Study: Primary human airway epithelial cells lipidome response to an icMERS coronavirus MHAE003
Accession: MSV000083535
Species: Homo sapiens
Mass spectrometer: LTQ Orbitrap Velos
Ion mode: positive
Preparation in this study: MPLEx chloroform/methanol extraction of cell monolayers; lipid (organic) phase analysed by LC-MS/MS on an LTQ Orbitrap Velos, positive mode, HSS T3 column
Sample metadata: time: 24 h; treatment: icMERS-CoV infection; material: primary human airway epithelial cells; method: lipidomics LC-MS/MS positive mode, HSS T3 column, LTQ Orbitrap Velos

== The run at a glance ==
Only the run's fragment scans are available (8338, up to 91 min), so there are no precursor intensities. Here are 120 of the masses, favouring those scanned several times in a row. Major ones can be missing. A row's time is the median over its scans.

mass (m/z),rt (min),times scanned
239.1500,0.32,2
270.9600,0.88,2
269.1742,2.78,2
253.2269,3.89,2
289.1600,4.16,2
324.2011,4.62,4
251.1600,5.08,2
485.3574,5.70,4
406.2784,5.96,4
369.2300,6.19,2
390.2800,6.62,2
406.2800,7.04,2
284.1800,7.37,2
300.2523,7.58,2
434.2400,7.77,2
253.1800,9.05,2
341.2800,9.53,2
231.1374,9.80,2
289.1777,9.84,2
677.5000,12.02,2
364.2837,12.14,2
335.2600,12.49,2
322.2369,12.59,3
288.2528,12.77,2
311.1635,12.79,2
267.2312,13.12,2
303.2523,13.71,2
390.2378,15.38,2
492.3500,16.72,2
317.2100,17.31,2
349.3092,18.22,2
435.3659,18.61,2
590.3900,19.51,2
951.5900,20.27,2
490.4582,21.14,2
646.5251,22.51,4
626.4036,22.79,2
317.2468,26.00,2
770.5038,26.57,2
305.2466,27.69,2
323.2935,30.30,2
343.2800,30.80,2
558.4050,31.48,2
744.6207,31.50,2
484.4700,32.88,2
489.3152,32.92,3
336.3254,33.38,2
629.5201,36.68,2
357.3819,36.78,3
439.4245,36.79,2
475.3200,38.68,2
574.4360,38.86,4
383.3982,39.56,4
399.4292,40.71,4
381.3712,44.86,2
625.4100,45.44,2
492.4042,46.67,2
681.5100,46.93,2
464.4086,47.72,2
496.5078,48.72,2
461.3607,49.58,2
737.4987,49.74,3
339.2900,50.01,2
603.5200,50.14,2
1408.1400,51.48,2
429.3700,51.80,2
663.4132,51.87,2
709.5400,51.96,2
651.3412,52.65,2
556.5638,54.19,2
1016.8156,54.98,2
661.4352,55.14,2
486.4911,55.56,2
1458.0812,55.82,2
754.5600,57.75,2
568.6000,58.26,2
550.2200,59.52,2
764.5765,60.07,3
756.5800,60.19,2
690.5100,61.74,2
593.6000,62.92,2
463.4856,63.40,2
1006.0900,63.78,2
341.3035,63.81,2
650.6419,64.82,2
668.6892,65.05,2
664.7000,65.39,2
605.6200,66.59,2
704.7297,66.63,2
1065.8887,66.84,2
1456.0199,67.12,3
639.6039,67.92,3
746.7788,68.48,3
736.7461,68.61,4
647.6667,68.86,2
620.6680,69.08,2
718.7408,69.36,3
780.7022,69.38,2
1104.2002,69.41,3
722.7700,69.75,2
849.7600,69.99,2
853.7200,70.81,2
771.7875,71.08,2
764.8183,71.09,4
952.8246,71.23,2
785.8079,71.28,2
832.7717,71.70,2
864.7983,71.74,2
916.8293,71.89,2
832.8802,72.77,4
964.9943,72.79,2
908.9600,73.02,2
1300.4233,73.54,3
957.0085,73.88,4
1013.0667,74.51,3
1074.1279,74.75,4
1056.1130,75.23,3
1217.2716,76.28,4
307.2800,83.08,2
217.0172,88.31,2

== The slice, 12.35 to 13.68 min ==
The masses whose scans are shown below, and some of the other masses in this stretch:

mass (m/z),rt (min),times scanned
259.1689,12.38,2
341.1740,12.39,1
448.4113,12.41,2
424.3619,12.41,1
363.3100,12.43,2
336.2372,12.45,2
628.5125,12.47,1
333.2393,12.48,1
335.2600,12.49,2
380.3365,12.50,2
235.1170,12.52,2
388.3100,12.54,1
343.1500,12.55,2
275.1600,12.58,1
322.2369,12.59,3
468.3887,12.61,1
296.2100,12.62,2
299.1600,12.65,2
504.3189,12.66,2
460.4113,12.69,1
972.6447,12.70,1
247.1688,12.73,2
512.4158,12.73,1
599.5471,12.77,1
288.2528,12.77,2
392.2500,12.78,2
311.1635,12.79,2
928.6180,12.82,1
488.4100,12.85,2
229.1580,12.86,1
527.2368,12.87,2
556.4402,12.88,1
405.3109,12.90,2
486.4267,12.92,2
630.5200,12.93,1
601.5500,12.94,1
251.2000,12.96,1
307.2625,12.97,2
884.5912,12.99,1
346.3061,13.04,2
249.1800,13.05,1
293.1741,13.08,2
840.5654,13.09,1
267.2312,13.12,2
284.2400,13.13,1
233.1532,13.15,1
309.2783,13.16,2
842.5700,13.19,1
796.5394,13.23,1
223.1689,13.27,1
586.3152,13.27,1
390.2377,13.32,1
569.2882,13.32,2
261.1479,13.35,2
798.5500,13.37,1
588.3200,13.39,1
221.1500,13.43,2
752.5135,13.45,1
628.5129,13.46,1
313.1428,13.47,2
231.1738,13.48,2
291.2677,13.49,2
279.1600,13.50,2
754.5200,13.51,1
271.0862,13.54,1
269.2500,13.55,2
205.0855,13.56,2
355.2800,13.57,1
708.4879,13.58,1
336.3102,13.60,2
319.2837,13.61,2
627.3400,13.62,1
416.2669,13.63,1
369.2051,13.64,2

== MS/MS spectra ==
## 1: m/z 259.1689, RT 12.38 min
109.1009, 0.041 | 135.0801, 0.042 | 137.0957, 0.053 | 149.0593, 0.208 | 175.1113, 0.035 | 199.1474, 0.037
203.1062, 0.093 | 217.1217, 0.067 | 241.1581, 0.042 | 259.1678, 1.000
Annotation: Tentative composition C17H23O2+. Another ion of the same compound would help confirm this.
Peak assignments: 259.1678 C17H23O2+ (precursor); 241.1581 C17H21O+ (loss of H2O); 217.1217 C14H17O2+ (loss of C3H6); 203.1062 C13H15O2+ (loss of C4H8); 199.1474 C15H19+ (loss of C2H4O2); 175.1113 C12H15O+ (loss of C5H8O); 149.0593 C9H9O2+; 137.0957 C9H13O+; 135.0801 C9H11O+; 109.1009 C8H13+

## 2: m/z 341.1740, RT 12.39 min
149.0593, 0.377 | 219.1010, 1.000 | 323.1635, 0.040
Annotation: C21H25O4+; most likely C21H24O4 as [M+H]+. No structure assigned.
Possible structures for C21H24O4 [M+H]+ (probability): 1,5-bis(4-ethoxyphenyl)pentane-1,5-dione, CCOc1ccc(C(=O)CCCC(=O)c2ccc(OCC)cc2)cc1 (20%); CCOc1ccc(C(=O)CC(C)C(=O)c2ccc(OCC)cc2)cc1 (in silico) (3%); none of these (77%)
Peak assignments: 323.1635 C21H23O3+ (loss of H2O); 219.1010 C13H15O3+; 149.0593 C9H9O2+

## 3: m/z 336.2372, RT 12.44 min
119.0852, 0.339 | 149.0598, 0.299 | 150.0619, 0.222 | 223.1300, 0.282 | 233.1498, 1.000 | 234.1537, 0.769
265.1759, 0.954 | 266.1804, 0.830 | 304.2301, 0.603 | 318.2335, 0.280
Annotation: Low-mass fragments fit 119.0852 C9H11+. Formula: undetermined. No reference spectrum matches.

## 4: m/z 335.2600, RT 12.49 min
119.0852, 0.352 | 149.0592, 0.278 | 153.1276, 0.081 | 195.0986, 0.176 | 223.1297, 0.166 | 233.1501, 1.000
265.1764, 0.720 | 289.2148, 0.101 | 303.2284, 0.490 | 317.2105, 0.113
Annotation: Low-mass fragments fit 153.1276 C10H17O+, 119.0852 C9H11+. Formula: undetermined. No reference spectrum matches.

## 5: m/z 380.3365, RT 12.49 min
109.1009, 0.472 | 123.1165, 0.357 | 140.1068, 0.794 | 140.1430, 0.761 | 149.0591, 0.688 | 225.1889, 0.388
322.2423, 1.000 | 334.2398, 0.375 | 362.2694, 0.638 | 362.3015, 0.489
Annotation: Tentative composition C20H46NO5+. Another ion of the same compound would help confirm this.

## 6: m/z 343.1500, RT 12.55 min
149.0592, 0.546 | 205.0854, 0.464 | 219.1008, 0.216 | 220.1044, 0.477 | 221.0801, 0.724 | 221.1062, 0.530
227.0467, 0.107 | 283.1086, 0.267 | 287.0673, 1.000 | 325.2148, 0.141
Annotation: Formula: undetermined. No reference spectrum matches.

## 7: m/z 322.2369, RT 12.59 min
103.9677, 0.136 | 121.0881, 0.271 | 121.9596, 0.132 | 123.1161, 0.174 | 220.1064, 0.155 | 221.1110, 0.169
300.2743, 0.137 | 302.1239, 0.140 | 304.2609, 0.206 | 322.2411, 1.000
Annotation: Tentative composition C19H32NO3+.

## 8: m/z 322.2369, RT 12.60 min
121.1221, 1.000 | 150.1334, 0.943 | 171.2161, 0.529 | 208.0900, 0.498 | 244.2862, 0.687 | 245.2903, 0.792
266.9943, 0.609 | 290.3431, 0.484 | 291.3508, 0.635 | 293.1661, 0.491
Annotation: Tentative composition C19H32NO3+. Much of the strong signal is not assigned to this ion.

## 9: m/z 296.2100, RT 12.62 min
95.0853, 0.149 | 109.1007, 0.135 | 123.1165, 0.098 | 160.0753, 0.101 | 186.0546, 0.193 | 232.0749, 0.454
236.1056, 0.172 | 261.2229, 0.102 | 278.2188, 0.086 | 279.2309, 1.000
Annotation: Low-mass fragments fit 123.1165 C9H15+, 109.1007 C8H13+, 95.0853 C7H11+. Formula: undetermined. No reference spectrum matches.

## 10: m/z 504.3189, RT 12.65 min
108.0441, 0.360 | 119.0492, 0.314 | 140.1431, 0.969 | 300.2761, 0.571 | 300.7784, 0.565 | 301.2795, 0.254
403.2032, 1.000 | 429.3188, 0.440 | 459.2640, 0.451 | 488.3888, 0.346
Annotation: Losses from the precursor: C2H7N to 459.2640. Low-mass fragments fit 140.1431 C9H18N+. Formula: undetermined. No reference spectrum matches.

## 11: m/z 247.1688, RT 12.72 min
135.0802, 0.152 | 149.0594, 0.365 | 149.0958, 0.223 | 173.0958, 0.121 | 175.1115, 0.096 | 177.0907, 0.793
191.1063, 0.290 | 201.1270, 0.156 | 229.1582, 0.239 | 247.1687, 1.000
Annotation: Ion formula C16H23O2+; adduct and structure open.
Peak assignments: 247.1687 C16H23O2+ (precursor); 229.1582 C16H21O+ (loss of H2O); 201.1270 C14H17O+ (loss of C2H6O); 191.1063 C12H15O2+ (loss of C4H8); 177.0907 C11H13O2+ (loss of C5H10); 175.1115 C12H15O+ (loss of C4H8O); 173.0958 C12H13O+ (loss of C4H10O); 149.0958 C10H13O+ (loss of C6H10O); 149.0594 C9H9O2+ (loss of C7H14); 135.0802 C9H11O+

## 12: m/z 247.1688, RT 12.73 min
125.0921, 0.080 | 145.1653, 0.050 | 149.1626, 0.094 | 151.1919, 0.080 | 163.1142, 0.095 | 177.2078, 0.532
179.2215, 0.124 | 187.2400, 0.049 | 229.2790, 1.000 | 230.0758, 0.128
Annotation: Ion formula C16H23O2+; adduct and structure open. A better scan would help confirm this. Much of the strong signal is not assigned to this ion.

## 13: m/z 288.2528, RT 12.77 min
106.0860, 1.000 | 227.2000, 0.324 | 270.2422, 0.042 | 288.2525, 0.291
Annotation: [M+H]+ of C16H33NO3; probably Lauryl diethanolamide, CCCCCCCCCCCC(=O)N(CCO)CCO or a near isomer. Likely class: Fatty Acyls.
Peak assignments: 288.2525 C16H34NO3+ (precursor); 270.2422 C16H32NO2+ (loss of H2O); 227.2000 C14H27O2+ (loss of C2H7NO); 106.0860 C4H12NO2+

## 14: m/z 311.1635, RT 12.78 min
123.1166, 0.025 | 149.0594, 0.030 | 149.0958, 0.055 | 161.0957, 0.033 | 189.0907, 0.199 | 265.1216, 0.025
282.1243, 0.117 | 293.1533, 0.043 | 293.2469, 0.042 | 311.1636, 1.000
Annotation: Ion formula C20H23O3+; adduct and structure open.
Peak assignments: 311.1636 C20H23O3+ (precursor); 293.1533 C20H21O2+ (loss of H2O); 282.1243 C18H18O3+•; 265.1216 C18H17O2+ (loss of C2H6O); 189.0907 C12H13O2+; 161.0957 C11H13O+; 149.0958 C10H13O+; 149.0594 C9H9O2+; 123.1166 C9H15+

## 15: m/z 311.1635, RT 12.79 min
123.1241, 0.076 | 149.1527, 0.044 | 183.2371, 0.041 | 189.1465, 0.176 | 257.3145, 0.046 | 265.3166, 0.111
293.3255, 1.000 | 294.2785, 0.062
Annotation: Ion formula C20H23O3+; adduct and structure open. A better scan would help confirm this. Much of the strong signal is not assigned to this ion.

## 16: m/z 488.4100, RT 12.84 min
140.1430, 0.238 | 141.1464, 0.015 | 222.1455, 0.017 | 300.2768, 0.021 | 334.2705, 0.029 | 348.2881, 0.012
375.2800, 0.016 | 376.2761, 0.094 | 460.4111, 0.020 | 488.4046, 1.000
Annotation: Low-mass fragments fit 140.1430 C9H18N+. Ranked ion formulas (unconfirmed): C31H54NO3+ 0.42. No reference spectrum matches.

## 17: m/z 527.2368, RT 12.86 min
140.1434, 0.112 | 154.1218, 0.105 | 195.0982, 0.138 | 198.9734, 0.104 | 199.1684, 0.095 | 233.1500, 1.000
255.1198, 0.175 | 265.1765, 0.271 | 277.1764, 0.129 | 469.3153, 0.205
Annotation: Low-mass fragments fit 140.1434 C9H18N+. Formula: undetermined. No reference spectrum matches.

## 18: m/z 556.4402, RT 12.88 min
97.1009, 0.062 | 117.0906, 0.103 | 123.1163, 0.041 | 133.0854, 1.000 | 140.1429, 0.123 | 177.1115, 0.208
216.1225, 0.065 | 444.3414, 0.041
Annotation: [M+NH4]+ of C28H58O9; a weak lead is Octaethylene glycol monododecyl ether, CCCCCCCCCCCCOCCOCCOCCOCCOCCOCCOCCOCCO or something close to it. Likely class: Organooxygen compounds.
Possible structures for C28H58O9 [M+NH4]+ (probability): Octaethylene glycol monododecyl ether, CCCCCCCCCCCCOCCOCCOCCOCCOCCOCCOCCOCCO (40%); none of these (60%)
Peak assignments: 216.1225 C10H18NO4+; 177.1115 C8H17O4+; 133.0854 C6H13O3+; 123.1163 C9H15+; 117.0906 C6H13O2+; 97.1009 C7H13+

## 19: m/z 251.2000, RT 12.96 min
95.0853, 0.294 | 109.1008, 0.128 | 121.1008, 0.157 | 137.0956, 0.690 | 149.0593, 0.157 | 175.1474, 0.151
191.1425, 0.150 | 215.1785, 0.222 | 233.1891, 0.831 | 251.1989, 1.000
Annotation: Ion formula C16H27O2+; adduct and structure open.
Peak assignments: 251.1989 C16H27O2+ (precursor); 233.1891 C16H25O+ (loss of H2O); 215.1785 C16H23+ (loss of 2 H2O); 191.1425 C13H19O+ (loss of C3H8O); 175.1474 C13H19+ (loss of C3H8O2); 137.0956 C9H13O+; 121.1008 C9H13+; 109.1008 C8H13+; 95.0853 C7H11+

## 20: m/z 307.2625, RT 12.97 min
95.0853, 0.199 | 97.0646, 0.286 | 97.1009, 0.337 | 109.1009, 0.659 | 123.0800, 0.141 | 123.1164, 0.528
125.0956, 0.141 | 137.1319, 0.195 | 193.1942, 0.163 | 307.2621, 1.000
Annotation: C20H35O2+; most likely C20H34O2 as [M+H]+. No structure assigned.
Peak assignments: 307.2621 C20H35O2+ (precursor); 193.1942 C14H25+; 137.1319 C10H17+; 125.0956 C8H13O+; 123.1164 C9H15+; 123.0800 C8H11O+; 109.1009 C8H13+; 97.1009 C7H13+; 97.0646 C6H9O+; 95.0853 C7H11+

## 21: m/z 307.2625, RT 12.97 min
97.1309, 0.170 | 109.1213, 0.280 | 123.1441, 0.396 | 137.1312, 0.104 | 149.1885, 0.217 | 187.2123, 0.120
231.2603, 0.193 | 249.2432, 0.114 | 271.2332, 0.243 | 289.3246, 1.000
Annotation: Ion formula C20H35O2+; adduct and structure open. A better scan would help confirm this. Much of the strong signal is not assigned to this ion.

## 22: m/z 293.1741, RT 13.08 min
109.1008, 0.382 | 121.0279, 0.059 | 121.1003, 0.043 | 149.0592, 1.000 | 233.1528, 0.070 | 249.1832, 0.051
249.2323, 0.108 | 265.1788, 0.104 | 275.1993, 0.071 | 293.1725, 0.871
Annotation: Ion formula C17H25O4+; adduct and structure open.
Peak assignments: 293.1725 C17H25O4+ (precursor); 265.1788 C16H25O3+ (loss of CO); 249.1832 C16H25O2+ (loss of CO2); 233.1528 C15H21O2+ (loss of C2H4O2); 149.0592 C9H9O2+; 121.1003 C9H13+; 121.0279 C7H5O2+; 109.1008 C8H13+

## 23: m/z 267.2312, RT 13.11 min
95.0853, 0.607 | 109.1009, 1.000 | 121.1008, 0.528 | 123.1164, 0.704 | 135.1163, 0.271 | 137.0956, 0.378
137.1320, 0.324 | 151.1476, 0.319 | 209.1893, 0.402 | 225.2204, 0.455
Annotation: C17H31O2+; most likely C17H30O2 as [M+H]+. No structure assigned.
Peak assignments: 225.2204 C15H29O+ (loss of C2H2O); 209.1893 C14H25O+ (loss of C3H6O); 151.1476 C11H19+; 137.1320 C10H17+; 137.0956 C9H13O+; 135.1163 C10H15+; 123.1164 C9H15+; 121.1008 C9H13+; 109.1009 C8H13+; 95.0853 C7H11+

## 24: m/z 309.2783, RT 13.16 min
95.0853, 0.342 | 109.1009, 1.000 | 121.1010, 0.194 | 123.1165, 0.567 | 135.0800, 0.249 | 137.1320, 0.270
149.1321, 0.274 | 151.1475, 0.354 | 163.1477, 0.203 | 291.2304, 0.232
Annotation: C20H37O2+; most likely C20H36O2 as [M+H]+. No structure assigned.
Peak assignments: 163.1477 C12H19+; 151.1475 C11H19+; 149.1321 C11H17+; 137.1320 C10H17+; 135.0800 C9H11O+; 123.1165 C9H15+; 121.1010 C9H13+; 109.1009 C8H13+; 95.0853 C7H11+

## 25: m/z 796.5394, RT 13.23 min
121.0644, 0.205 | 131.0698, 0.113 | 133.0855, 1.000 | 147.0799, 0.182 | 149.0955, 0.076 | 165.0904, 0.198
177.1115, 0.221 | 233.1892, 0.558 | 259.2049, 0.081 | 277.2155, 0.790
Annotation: C40H78NO14+; most likely C40H74O14 as [M+NH4]+. No structure assigned.
Possible structures for C40H74O14 [M+NH4]+ (probability): Triton X-100.13, CC(C)(C)CC(C)(C)c1ccc(OCCOCCOCCOCCOCCOCCOCCOCCOCCOCCOCCOCCOCCO)cc1 (46%); CCCCCCCCc1ccc(OCCOCCOCCOCCOCCOCCOCCOCCOCCOCCOCCOCCOCCO)cc1 (13%); none of these (41%)
Peak assignments: 277.2155 C18H29O2+; 259.2049 C18H27O+; 233.1892 C16H25O+; 177.1115 C8H17O4+; 165.0904 C10H13O2+; 149.0955 C10H13O+; 147.0799 C10H11O+; 133.0855 C6H13O3+; 131.0698 C6H11O3+; 121.0644 C8H9O+

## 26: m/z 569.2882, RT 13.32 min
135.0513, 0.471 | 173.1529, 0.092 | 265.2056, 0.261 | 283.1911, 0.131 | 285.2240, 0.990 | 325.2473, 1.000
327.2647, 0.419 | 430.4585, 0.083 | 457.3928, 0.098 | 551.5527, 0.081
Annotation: Tentative composition C36H41O6+. A better scan would help confirm this. Much of the strong signal is not assigned to this ion.

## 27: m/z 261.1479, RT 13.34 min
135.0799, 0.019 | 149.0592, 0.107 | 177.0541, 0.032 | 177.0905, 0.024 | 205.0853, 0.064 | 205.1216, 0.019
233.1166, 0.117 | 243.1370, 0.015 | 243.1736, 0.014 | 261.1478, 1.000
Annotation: Ion formula C16H21O3+; adduct and structure open.
Peak assignments: 261.1478 C16H21O3+ (precursor); 243.1370 C16H19O2+ (loss of H2O); 233.1166 C14H17O3+ (loss of C2H4); 205.1216 C13H17O2+ (loss of C3H4O); 205.0853 C12H13O3+ (loss of C4H8); 177.0905 C11H13O2+ (loss of C5H8O); 177.0541 C10H9O3+ (loss of C6H12); 149.0592 C9H9O2+; 135.0799 C9H11O+

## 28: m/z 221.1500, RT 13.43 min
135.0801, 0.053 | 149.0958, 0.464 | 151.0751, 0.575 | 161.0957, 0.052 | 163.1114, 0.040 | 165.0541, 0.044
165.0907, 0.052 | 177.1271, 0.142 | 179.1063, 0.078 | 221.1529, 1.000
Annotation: C14H21O2+; most likely C14H20O2 as [M+H]+. No structure assigned.
Peak assignments: 221.1529 C14H21O2+ (precursor); 179.1063 C11H15O2+ (loss of C3H6); 177.1271 C12H17O+ (loss of C2H4O); 165.0907 C10H13O2+ (loss of C4H8); 163.1114 C11H15O+ (loss of C3H6O); 161.0957 C11H13O+ (loss of C3H8O); 151.0751 C9H11O2+ (loss of C5H10); 149.0958 C10H13O+ (loss of C4H8O); 135.0801 C9H11O+ (loss of C5H10O)

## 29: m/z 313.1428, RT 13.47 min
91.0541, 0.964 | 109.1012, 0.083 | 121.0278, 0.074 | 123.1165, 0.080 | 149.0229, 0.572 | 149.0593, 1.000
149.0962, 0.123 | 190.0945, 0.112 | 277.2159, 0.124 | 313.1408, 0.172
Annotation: [M+H]+ of C19H20O4; a weak lead is Benzyl butyl phthalate, CCCCOC(=O)c1ccccc1C(=O)OCc1ccccc1 or something close to it. Likely class: Benzene and substituted derivatives.
Peak assignments: 313.1408 C19H21O4+ (precursor); 149.0962 C10H13O+; 149.0593 C9H9O2+; 149.0229 C8H5O3+; 123.1165 C9H15+; 121.0278 C7H5O2+; 109.1012 C8H13+; 91.0541 C7H7+

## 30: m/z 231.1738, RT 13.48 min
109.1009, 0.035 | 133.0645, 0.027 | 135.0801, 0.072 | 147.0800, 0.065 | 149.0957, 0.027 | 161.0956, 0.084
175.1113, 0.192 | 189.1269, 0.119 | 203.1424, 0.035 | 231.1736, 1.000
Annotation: Ion formula C16H23O+; adduct and structure open.
Peak assignments: 231.1736 C16H23O+ (precursor); 203.1424 C14H19O+ (loss of C2H4); 189.1269 C13H17O+ (loss of C3H6); 175.1113 C12H15O+ (loss of C4H8); 161.0956 C11H13O+ (loss of C5H10); 149.0957 C10H13O+ (loss of C6H10); 147.0800 C10H11O+ (loss of C6H12); 135.0801 C9H11O+ (loss of C7H12); 133.0645 C9H9O+ (loss of C7H14); 109.1009 C8H13+

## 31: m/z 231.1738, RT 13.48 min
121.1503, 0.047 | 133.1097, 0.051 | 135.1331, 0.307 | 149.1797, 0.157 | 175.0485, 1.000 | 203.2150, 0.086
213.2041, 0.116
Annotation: Ion formula C16H23O+; adduct and structure open. A better scan would help confirm this. Much of the strong signal is not assigned to this ion.

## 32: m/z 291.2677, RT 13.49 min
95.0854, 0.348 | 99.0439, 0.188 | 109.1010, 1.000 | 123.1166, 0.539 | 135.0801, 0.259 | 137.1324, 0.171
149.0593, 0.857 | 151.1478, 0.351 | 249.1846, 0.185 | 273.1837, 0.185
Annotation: Tentative composition C20H35O+.
Peak assignments: 151.1478 C11H19+; 137.1324 C10H17+; 135.0801 C9H11O+; 123.1166 C9H15+; 109.1010 C8H13+; 95.0854 C7H11+

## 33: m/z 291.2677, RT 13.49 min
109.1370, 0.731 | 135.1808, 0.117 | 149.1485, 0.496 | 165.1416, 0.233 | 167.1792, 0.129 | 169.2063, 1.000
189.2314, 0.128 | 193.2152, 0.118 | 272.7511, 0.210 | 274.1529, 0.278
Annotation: Tentative composition C20H35O+. A better scan would help confirm this. Much of the strong signal is not assigned to this ion.

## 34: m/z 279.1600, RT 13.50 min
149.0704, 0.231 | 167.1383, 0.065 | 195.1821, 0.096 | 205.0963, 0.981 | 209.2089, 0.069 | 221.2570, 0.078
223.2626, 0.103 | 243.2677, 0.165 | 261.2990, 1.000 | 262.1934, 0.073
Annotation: Tentative composition C16H23O4+. A better scan would help confirm this. Much of the strong signal is not assigned to this ion.

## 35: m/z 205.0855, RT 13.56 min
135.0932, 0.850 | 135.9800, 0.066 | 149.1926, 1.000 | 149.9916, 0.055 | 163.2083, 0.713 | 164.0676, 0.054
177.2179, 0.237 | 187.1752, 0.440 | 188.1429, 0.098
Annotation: Tentative composition C12H13O3+. A better scan would help confirm this. Much of the strong signal is not assigned to this ion.

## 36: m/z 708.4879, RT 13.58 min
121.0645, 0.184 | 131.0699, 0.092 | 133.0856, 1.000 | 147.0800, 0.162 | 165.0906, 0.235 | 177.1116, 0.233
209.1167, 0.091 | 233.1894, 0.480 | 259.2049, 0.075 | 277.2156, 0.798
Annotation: C36H70NO12+; most likely C36H66O12 as [M+NH4]+. No structure assigned.
Possible structures for C36H66O12 [M+NH4]+ (probability): Octoxynol-11, CC(C)(C)CC(C)(C)c1ccc(OCCOCCOCCOCCOCCOCCOCCOCCOCCOCCOCCO)cc1 (44%); CCCCCCCCc1ccc(OCCOCCOCCOCCOCCOCCOCCOCCOCCOCCOCCO)cc1 (20%); none of these (36%)
Peak assignments: 277.2156 C18H29O2+; 259.2049 C18H27O+; 233.1894 C16H25O+; 209.1167 C12H17O3+; 177.1116 C8H17O4+; 165.0906 C10H13O2+; 147.0800 C10H11O+; 133.0856 C6H13O3+; 131.0699 C6H11O3+; 121.0645 C8H9O+

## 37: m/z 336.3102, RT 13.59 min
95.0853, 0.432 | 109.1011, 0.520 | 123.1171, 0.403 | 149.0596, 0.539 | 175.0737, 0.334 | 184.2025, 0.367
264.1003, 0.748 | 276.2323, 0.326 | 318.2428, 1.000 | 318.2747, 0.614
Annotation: Tentative composition C18H42NO4+. Another ion of the same compound would help confirm this.

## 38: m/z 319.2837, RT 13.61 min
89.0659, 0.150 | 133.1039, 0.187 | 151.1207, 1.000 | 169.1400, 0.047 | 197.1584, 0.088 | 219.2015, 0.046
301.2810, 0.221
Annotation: Ion formula C18H39O4+; adduct and structure open. A better scan would help confirm this. Much of the strong signal is not assigned to this ion.

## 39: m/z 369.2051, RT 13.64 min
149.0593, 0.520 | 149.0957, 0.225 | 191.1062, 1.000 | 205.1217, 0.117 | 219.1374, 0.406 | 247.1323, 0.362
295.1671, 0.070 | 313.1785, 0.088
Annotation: Ion formula C23H29O4+; adduct and structure open. Likely class: Organooxygen compounds.
Peak assignments: 313.1785 C20H25O3+ (loss of C3H4O); 295.1671 C20H23O2+ (loss of C3H6O2); 247.1323 C15H19O3+; 219.1374 C14H19O2+; 205.1217 C13H17O2+; 191.1062 C12H15O2+; 149.0957 C10H13O+; 149.0593 C9H9O2+

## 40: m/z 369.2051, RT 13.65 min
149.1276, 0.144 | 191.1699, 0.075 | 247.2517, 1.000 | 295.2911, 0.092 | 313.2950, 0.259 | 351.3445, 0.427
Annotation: Ion formula C23H29O4+; adduct and structure open. A better scan would help confirm this. Much of the strong signal is not assigned to this ion.

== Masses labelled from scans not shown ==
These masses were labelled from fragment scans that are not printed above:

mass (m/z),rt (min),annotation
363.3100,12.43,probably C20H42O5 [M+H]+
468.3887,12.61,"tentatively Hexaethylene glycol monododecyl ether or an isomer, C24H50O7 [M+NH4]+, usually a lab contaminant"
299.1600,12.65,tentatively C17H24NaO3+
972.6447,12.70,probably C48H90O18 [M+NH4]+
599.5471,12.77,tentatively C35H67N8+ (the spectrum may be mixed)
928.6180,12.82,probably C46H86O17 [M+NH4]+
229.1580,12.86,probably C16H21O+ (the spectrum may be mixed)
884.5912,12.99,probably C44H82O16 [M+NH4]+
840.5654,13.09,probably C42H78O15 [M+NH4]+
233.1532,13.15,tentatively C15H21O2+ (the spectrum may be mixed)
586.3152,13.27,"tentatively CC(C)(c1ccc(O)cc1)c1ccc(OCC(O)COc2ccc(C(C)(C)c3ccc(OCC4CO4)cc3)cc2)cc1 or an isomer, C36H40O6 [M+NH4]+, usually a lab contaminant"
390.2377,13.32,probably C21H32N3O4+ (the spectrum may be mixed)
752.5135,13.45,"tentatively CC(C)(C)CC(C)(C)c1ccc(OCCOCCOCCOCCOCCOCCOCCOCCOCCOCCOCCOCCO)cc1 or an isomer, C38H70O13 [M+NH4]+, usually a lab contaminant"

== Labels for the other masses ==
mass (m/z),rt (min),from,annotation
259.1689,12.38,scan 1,tentatively C17H23O2+
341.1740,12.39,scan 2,probably C21H24O4 [M+H]+
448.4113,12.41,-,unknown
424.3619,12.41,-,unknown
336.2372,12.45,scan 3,unknown
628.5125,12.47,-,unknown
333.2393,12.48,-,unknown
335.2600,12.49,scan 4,unknown
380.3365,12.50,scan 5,tentatively C20H46NO5+
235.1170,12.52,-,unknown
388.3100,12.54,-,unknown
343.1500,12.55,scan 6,unknown
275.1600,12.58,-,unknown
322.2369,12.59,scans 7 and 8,tentatively C19H32NO3+
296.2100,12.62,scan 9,unknown
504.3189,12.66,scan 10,unknown
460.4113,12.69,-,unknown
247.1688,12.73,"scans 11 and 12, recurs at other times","C16H23O2+ (perhaps background, or a peak's tail)"
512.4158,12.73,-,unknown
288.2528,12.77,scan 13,"likely Lauryl diethanolamide or an isomer, C16H33NO3 [M+H]+, usually a lab contaminant"
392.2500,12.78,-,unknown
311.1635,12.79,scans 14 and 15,C20H23O3+
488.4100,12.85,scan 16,unknown
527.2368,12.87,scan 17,unknown
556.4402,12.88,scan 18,"tentatively Octaethylene glycol monododecyl ether or an isomer, C28H58O9 [M+NH4]+, usually a lab contaminant"
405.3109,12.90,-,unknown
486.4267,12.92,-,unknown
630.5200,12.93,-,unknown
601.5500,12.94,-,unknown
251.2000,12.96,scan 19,C16H27O2+
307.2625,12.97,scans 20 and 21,probably C20H34O2 [M+H]+
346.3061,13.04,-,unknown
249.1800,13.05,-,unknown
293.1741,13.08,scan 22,C17H25O4+
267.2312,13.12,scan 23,probably C17H30O2 [M+H]+
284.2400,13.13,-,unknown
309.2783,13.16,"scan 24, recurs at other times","probably C20H36O2 [M+H]+ (perhaps background, or a peak's tail)"
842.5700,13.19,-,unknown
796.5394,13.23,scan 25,probably C40H74O14 [M+NH4]+
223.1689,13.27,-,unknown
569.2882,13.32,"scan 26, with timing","probably [M+H]+ of the molecule that gives 586.3152 (C36H40O6), usually a lab contaminant"
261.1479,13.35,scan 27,C16H21O3+
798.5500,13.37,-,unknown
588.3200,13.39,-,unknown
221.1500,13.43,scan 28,probably C14H20O2 [M+H]+
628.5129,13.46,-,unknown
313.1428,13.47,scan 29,"tentatively Benzyl butyl phthalate or an isomer, C19H20O4 [M+H]+, usually a lab contaminant"
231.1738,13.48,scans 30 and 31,C16H23O+
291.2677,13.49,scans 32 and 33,tentatively C20H35O+
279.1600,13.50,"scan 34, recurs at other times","tentatively C16H23O4+ (the spectrum may be mixed) (perhaps background, or a peak's tail)"
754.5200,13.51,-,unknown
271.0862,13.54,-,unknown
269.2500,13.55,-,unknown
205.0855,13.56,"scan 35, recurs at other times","tentatively C12H13O3+ (the spectrum may be mixed) (perhaps background, or a peak's tail)"
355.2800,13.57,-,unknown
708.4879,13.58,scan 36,probably C36H66O12 [M+NH4]+
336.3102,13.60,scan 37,tentatively C18H42NO4+
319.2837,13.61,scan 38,probably C18H39O4+ (the spectrum may be mixed)
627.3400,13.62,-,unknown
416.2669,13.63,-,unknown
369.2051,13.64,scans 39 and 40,C23H29O4+

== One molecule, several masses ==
- At 13.27 min, 2 masses probably come from one molecule, tentatively CC(C)(c1ccc(O)cc1)c1ccc(OCC(O)COc2ccc(C(C)(C)c3ccc(OCC4CO4)cc3)cc2)cc1 or an isomer (C36H40O6), usually a lab contaminant: 586.3152 [M+NH4]+ and 569.2882 [M+H]+.